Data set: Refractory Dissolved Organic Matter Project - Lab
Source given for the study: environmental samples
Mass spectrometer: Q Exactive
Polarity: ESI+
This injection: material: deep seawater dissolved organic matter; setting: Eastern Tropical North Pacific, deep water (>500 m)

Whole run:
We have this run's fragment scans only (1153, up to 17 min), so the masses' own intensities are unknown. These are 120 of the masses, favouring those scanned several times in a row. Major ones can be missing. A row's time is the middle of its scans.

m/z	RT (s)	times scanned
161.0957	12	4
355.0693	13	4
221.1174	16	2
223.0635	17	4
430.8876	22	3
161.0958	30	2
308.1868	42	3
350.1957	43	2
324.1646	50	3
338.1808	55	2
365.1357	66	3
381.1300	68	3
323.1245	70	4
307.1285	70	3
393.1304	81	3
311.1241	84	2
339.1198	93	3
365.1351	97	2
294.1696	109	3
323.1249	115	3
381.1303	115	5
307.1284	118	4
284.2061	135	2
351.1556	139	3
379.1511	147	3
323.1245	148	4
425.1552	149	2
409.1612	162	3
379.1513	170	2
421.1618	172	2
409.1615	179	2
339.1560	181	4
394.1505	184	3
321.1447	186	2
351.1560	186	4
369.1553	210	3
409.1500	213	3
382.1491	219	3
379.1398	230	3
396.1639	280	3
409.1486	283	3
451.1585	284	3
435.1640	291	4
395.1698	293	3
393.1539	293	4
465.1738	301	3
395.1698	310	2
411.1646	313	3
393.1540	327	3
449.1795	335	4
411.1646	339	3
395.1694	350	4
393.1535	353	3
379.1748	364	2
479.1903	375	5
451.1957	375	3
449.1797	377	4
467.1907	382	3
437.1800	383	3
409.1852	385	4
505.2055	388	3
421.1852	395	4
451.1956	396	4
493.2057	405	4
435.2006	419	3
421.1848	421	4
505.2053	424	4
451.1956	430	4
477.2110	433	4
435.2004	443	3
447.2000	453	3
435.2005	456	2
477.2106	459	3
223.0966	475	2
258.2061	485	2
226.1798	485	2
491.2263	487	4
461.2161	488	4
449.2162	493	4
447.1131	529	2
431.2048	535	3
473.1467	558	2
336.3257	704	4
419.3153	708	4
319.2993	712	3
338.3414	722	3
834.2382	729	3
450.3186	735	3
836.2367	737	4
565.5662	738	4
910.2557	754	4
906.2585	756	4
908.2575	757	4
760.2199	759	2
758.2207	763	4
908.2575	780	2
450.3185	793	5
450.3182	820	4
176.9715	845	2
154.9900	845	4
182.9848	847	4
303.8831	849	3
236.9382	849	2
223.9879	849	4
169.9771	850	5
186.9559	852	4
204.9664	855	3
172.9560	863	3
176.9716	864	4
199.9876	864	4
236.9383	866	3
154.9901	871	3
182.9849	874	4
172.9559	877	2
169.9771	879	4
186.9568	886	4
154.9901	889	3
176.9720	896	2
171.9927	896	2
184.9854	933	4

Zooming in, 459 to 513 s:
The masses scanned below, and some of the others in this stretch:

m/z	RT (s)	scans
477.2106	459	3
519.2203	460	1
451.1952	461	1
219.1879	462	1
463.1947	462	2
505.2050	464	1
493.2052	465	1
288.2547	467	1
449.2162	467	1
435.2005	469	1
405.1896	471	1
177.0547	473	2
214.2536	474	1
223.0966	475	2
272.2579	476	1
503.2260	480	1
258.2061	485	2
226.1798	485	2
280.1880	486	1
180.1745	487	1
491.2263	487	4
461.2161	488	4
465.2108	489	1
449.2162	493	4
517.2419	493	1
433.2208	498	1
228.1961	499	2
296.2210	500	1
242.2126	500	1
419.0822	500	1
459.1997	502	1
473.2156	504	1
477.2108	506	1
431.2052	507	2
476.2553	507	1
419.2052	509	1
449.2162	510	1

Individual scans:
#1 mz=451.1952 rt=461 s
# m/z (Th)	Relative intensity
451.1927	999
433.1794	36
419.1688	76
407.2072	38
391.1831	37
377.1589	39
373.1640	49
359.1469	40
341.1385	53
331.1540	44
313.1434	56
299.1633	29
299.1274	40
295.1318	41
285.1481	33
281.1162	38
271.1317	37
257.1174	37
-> Likely formula C23H30O9 ([M+H]+, ion C23H31O9+). Estimated probability 0.79.
Annotated peaks:
  271.1317: C17H19O3+
  285.1481: C18H21O3+
  299.1274: C18H19O4+
  299.1633: C19H23O3+
  313.1434: C19H21O4+
  331.1540: C19H23O5+
  359.1469: C20H23O6+ (C3H8O3 lost)
  373.1640: C21H25O6+ (C2H6O3 lost)
  377.1589: C20H25O7+ (C3H6O2 lost)
  419.1688: C22H27O8+ (CH4O lost)
  451.1927: C23H31O9+ precursor

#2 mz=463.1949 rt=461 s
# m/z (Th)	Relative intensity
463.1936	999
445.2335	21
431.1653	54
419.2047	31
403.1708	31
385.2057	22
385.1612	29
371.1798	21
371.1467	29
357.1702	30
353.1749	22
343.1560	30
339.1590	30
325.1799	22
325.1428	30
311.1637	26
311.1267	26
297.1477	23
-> Tentative composition C24H31O9+. This scan alone may not settle the call. Estimated probability 0.80.
Chance of each structure for C24H30O9 [M+H]+:
  COC(=O)C1CC(OC(C)=O)C(=O)C2C1(C)CCC1C(=O)OC(C(O)c3ccco3)CC12C: 0.15
  COC(=O)C1CC(OC(C)=O)C(=O)C2C1(C)CCC1C(=O)OC(c3ccoc3CO)CC12C: 0.10
  COC(=O)C1CC(OC(C)=O)C(=O)C2C1(C)CCC1C(=O)OC(C3CC=CC(=O)O3)CC12C: 0.06
  not listed: 0.69
Annotated peaks:
  297.1477: C19H21O3+
  311.1267: C19H19O4+
  311.1637: C20H23O3+
  325.1428: C20H21O4+
  339.1590: C21H23O4+
  371.1467: C21H23O6+ (C3H8O3 lost)
  419.2047: C23H31O7+ (CO2 lost)
  463.1936: C24H31O9+ precursor

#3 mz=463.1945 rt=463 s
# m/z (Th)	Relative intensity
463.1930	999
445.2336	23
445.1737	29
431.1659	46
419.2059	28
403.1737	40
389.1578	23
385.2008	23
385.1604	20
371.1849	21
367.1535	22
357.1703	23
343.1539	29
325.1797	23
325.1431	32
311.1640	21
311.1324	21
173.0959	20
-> Tentative composition C24H31O9+. Estimated probability 0.81.
Chance of each structure for C24H30O9 [M+H]+:
  COC(=O)C1CC(OC(C)=O)C(=O)C2C1(C)CCC1C(=O)OC(C(O)c3ccco3)CC12C: 0.20
  COC(=O)C1CC(OC(C)=O)C(=O)C2C1(C)CCC1C(=O)OC(c3ccoc3CO)CC12C: 0.13
  COC(=O)C1CC(OC(C)=O)C(=O)C2C1(C)CCC1C(=O)OC(C3CC=CC(=O)O3)CC12C: 0.08
  not listed: 0.59
Annotated peaks:
  173.0959: C12H13O+
  311.1324: C12H23O9+
  311.1640: C20H23O3+
  325.1431: C20H21O4+
  325.1797: C21H25O3+
  343.1539: C20H23O5+
  367.1535: C22H23O5+
  371.1849: C22H27O5+ (C2H4O4 lost)
  385.2008: C23H29O5+ (CH2O4 lost)
  389.1578: C21H25O7+ (C3H6O2 lost)
  403.1737: C22H27O7+ (C2H4O2 lost)
  419.2059: C23H31O7+ (CO2 lost)
  463.1930: C24H31O9+ precursor

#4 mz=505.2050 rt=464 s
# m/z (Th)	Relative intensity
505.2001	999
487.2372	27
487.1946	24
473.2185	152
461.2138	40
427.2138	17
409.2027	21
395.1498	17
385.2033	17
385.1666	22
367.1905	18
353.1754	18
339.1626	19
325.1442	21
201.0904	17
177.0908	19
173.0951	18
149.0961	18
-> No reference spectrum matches. No formula scored well. Precursor loses H2O to 487.1946, CO2 to 461.2138. Low-mass fragments fit 149.0961 C10H13O+.

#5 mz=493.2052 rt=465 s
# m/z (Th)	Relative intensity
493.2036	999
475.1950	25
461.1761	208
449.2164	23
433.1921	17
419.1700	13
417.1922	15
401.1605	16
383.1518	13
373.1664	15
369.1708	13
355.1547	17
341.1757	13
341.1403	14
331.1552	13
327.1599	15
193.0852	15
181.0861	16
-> Tentative composition C25H33O10+. This scan alone may not settle the call.

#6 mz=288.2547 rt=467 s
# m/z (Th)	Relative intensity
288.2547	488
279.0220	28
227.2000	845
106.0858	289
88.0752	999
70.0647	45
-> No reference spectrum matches. No formula scored well. Low-mass fragments fit 106.0858 C4H12NO2+, 88.0752 C4H10NO+.

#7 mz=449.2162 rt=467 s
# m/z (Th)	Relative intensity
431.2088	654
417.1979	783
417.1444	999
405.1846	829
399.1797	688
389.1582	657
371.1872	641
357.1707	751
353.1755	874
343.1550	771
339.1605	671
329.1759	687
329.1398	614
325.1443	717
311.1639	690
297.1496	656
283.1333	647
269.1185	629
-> Composition C24H33O8+; not identified further. This scan alone may not settle the call.

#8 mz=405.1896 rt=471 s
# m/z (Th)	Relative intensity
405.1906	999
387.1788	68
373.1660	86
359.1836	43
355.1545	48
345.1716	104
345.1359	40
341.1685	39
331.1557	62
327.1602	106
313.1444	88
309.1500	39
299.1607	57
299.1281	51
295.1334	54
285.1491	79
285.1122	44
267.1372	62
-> Tentative composition C22H29O7+. This scan alone may not settle the call.

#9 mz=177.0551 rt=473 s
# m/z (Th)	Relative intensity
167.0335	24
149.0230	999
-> Tentatively Monoethyl phthalate, CCOC(=O)c1ccccc1C(=O)O (C10H10O4, [M+H-H2O]+). Estimated probability 0.57.
Chance of each structure for C10H10O4 [M+H-H2O]+:
  Monoethyl phthalate, CCOC(=O)c1ccccc1C(=O)O: 0.57
  not listed: 0.43
Annotated peaks:
  149.0230: C8H5O3+ (C2H4 lost)

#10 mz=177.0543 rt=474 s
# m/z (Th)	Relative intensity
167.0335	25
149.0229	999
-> Tentatively Monoethyl phthalate, CCOC(=O)c1ccccc1C(=O)O (C10H10O4, [M+H-H2O]+). Estimated probability 0.57.
Chance of each structure for C10H10O4 [M+H-H2O]+:
  Monoethyl phthalate, CCOC(=O)c1ccccc1C(=O)O: 0.57
  not listed: 0.43
Annotated peaks:
  149.0229: C8H5O3+ (C2H4 lost)

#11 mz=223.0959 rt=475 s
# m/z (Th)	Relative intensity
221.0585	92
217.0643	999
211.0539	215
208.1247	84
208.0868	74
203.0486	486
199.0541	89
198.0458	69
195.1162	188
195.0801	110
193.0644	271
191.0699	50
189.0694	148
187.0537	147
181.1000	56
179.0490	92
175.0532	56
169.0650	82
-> Composition C12H15O4+; not identified further. This scan alone may not settle the call.

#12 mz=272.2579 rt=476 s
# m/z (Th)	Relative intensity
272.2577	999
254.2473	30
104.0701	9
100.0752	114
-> Likely formula C16H33NO2 ([M+H]+, ion C16H34NO2+). Estimated probability 0.96.
Chance of each structure for C16H33NO2 [M+H]+:
  4-dodecyl-4-oxidomorpholin-4-ium, CCCCCCCCCCCC[N+]1([O-])CCOCC1: 0.23
  not listed: 0.77
Annotated peaks:
  100.0752: C5H10NO+
  104.0701: C4H10NO2+
  254.2473: C16H32NO+ (H2O lost)
  272.2577: C16H34NO2+ precursor

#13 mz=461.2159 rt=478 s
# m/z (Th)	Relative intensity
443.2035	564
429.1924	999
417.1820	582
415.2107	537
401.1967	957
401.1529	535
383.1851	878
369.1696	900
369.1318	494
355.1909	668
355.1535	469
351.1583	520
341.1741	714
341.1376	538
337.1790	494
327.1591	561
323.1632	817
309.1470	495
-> Tentative composition C25H33O8+. Estimated probability 0.88.
Annotated peaks:
  309.1470: C20H21O3+
  323.1632: C21H23O3+
  337.1790: C22H25O3+
  341.1376: C20H21O5+
  341.1741: C21H25O4+
  351.1583: C22H23O4+
  355.1535: C21H23O5+
  369.1696: C22H25O5+ (C3H8O3 lost)
  383.1851: C23H27O5+ (C2H6O3 lost)
  415.2107: C24H31O6+ (CH2O2 lost)
  443.2035: C25H31O7+ (H2O lost)

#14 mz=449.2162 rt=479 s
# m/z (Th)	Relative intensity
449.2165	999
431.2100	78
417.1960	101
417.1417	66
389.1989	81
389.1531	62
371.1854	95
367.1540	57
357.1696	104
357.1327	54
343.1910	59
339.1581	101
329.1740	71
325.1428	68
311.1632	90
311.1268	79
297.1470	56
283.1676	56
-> Likely formula C24H32O8 ([M+H]+, ion C24H33O8+). Estimated probability 0.88.
Annotated peaks:
  283.1676: C19H23O2+
  297.1470: C19H21O3+
  311.1632: C20H23O3+
  329.1740: C20H25O4+
  339.1581: C21H23O4+
  357.1696: C21H25O5+ (C3H8O3 lost)
  367.1540: C22H23O5+
  449.2165: C24H33O8+ precursor

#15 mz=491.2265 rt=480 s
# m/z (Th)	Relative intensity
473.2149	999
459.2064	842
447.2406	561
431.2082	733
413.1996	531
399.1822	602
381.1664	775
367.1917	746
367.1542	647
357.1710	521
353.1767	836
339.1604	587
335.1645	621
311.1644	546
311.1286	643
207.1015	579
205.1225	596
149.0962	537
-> Tentative composition C26H35O9+. This scan alone may not settle the call.

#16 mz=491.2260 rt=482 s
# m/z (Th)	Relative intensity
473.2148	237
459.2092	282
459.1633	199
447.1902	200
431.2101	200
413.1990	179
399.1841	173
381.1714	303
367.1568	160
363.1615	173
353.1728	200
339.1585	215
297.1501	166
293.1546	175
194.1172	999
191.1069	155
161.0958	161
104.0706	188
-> Tentative composition C26H35O9+. This scan alone may not settle the call.

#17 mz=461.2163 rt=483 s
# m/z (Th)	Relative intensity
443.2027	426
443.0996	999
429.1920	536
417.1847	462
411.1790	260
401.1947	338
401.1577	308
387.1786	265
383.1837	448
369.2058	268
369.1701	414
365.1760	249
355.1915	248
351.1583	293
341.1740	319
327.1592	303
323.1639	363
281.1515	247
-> Composition C25H33O8+; not identified further. This scan alone may not settle the call. Estimated probability 0.94.
Annotated peaks:
  281.1515: C19H21O2+
  323.1639: C21H23O3+
  341.1740: C21H25O4+
  351.1583: C22H23O4+
  369.2058: C23H29O4+ (C2H4O4 lost)
  383.1837: C23H27O5+ (C2H6O3 lost)
  387.1786: C22H27O6+ (C3H6O2 lost)
  401.1577: C22H25O7+ (C3H8O lost)
  401.1947: C23H29O6+ (C2H4O2 lost)
  411.1790: C24H27O6+
  443.2027: C25H31O7+ (H2O lost)

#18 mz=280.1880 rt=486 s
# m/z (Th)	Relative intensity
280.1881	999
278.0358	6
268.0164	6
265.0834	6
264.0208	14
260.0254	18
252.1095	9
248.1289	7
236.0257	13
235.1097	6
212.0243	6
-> Composition C14H27NNaO3+; not identified further. Another ion of the same compound would help confirm this.

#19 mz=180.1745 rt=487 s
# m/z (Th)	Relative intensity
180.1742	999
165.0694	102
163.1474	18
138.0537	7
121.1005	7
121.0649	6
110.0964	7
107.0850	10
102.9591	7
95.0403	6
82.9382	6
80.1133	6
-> Composition C12H22N+; not identified further. This scan alone may not settle the call.

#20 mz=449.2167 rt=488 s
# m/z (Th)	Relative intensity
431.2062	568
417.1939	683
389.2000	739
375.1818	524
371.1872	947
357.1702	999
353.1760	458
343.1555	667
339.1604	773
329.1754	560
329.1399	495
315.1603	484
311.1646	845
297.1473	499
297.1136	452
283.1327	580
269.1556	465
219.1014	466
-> Composition C24H33O8+; not identified further. This scan alone may not settle the call.

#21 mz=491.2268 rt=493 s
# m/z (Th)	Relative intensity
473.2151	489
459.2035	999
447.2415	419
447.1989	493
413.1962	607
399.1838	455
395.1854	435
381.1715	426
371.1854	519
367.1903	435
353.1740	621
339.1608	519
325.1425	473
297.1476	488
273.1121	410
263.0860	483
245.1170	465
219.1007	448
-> Tentative composition C26H35O9+. Estimated probability 0.89.
Annotated peaks:
  219.1007: C13H15O3+
  245.1170: C15H17O3+
  273.1121: C16H17O4+
  297.1476: C19H21O3+
  325.1425: C20H21O4+
  353.1740: C22H25O4+
  367.1903: C23H27O4+
  447.1989: C24H31O8+ (C2H4O lost)
  473.2151: C26H33O8+ (H2O lost)

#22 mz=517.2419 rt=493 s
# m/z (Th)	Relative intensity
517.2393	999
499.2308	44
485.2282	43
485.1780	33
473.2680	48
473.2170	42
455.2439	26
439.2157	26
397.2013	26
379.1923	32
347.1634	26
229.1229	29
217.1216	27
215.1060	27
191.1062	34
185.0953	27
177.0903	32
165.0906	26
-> Tentative composition C28H37O9+. Estimated probability 0.77.
Annotated peaks:
  165.0906: C10H13O2+
  177.0903: C11H13O2+
  185.0953: C13H13O+
  191.1062: C12H15O2+
  215.1060: C14H15O2+
  217.1216: C14H17O2+
  499.2308: C28H35O8+ (H2O lost)
  517.2393: C28H37O9+ precursor

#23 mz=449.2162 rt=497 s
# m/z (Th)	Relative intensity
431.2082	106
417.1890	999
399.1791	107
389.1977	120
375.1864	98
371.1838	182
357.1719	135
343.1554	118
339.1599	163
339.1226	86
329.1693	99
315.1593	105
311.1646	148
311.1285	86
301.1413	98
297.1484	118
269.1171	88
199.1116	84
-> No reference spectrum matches. No formula scored well. Precursor loses CH4O to 417.1890.

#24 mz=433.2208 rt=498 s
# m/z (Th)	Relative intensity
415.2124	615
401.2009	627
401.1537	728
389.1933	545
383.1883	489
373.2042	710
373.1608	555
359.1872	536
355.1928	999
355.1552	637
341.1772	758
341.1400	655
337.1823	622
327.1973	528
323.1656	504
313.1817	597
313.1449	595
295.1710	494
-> Composition C24H33O7+; not identified further. This scan alone may not settle the call.

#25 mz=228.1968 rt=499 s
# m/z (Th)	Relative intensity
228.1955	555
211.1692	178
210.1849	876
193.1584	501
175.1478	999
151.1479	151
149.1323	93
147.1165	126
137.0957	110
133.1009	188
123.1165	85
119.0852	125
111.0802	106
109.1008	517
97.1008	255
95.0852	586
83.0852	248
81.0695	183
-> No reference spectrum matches. No formula scored well. Precursor loses NH3 to 211.1692, H2O to 210.1849, H2O + NH3 to 193.1584. Low-mass fragments fit 151.1479 C11H19+, 123.1165 C9H15+, 111.0802 C7H11O+, 109.1008 C8H13+, 97.1008 C7H13+, 95.0852 C7H11+, 83.0852 C6H11+, 81.0695 C6H9+.

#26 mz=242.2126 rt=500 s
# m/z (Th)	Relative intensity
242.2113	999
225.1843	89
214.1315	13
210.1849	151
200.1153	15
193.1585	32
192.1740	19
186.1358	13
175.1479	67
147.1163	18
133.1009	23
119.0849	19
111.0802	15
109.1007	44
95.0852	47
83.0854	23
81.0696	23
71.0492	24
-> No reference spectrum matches. No formula scored well. Precursor loses CH4O to 210.1849. Low-mass fragments fit 111.0802 C7H11O+, 109.1007 C8H13+, 95.0852 C7H11+, 83.0854 C6H11+, 81.0696 C6H9+, 71.0492 C4H7O+.

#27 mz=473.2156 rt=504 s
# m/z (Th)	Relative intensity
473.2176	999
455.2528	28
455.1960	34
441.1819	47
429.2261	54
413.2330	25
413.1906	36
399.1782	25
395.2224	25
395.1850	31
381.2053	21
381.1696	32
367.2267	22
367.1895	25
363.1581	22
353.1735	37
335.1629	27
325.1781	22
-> Tentative composition C26H33O8+. Estimated probability 0.82.
Annotated peaks:
  325.1781: C21H25O3+
  335.1629: C22H23O3+
  353.1735: C22H25O4+
  363.1581: C23H23O4+
  367.1895: C23H27O4+
  367.2267: C24H31O3+
  381.1696: C23H25O5+ (C3H8O3 lost)
  381.2053: C24H29O4+ (C2H4O4 lost)
  395.1850: C24H27O5+ (C2H6O3 lost)
  399.1782: C23H27O6+ (C3H6O2 lost)
  429.2261: C25H33O6+ (CO2 lost)
  473.2176: C26H33O8+ precursor

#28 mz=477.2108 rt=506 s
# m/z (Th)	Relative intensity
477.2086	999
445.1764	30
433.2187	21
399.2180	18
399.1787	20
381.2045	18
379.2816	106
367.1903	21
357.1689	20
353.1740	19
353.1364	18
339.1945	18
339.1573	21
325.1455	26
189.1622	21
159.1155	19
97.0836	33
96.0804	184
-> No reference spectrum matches. No formula scored well. Precursor loses CO2 to 433.2187. Low-mass fragments fit 159.1155 C12H15+, 96.0804 C6H10N+.

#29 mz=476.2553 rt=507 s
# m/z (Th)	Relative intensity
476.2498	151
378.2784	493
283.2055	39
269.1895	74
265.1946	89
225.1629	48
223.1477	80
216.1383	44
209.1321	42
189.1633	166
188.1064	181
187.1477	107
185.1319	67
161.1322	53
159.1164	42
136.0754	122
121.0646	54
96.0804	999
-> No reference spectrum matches. Formula candidates: C26H39NO5P+ 0.33. Precursor loses H3PO4 to 378.2784. Low-mass fragments fit 161.1322 C12H17+, 136.0754 C8H10NO+, 121.0646 C8H9O+, 96.0804 C6H10N+.

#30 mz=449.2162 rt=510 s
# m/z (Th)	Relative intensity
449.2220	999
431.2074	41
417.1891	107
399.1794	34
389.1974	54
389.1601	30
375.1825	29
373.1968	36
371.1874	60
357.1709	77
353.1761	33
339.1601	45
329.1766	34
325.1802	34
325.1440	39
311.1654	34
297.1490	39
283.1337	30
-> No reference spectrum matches. No formula scored well. Precursor loses CH4O to 417.1891.

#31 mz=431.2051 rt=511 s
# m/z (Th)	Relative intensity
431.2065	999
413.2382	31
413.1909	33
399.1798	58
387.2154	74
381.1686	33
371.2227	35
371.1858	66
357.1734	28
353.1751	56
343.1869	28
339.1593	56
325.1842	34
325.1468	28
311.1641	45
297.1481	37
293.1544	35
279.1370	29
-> Composition C24H31O7+; not identified further.

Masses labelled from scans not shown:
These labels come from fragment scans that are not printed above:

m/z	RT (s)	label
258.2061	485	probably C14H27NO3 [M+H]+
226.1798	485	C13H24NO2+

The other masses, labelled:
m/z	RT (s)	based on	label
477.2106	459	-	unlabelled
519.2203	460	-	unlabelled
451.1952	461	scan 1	probably C23H30O9 [M+H]+
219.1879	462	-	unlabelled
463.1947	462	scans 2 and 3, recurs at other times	tentatively C24H31O9+ (perhaps background, or a peak's tail)
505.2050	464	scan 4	unlabelled
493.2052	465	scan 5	tentatively C25H33O10+
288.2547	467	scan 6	unlabelled
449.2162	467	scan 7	probably C24H33O8+
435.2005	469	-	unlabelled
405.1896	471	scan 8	tentatively C22H29O7+
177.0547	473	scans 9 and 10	tentatively Monoethyl phthalate, C10H10O4 [M+H-H2O]+, usually a lab contaminant
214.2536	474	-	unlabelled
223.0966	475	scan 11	probably C12H15O4+
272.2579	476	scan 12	probably C16H33NO2 [M+H]+
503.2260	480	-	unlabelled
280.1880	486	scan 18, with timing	probably [M+Na]+ of the molecule that gives 258.2061 (C14H27NO3)
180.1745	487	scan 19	probably C12H22N+
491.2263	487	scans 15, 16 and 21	tentatively C26H35O9+
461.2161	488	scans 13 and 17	tentatively C25H33O8+
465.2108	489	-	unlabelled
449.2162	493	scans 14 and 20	probably C24H32O8 [M+H]+
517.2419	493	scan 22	tentatively C28H37O9+
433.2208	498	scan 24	probably C24H33O7+
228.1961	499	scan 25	unlabelled
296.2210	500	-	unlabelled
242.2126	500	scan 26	unlabelled
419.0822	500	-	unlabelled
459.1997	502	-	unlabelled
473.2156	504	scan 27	tentatively C26H33O8+
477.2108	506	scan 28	unlabelled
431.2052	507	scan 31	probably C24H31O7+
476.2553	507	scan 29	unlabelled
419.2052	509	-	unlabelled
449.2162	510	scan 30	unlabelled

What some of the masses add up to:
- At 485 s, 2 masses probably come from one molecule, C14H27NO3: 258.2061 [M+H]+ and 280.1880 [M+Na]+.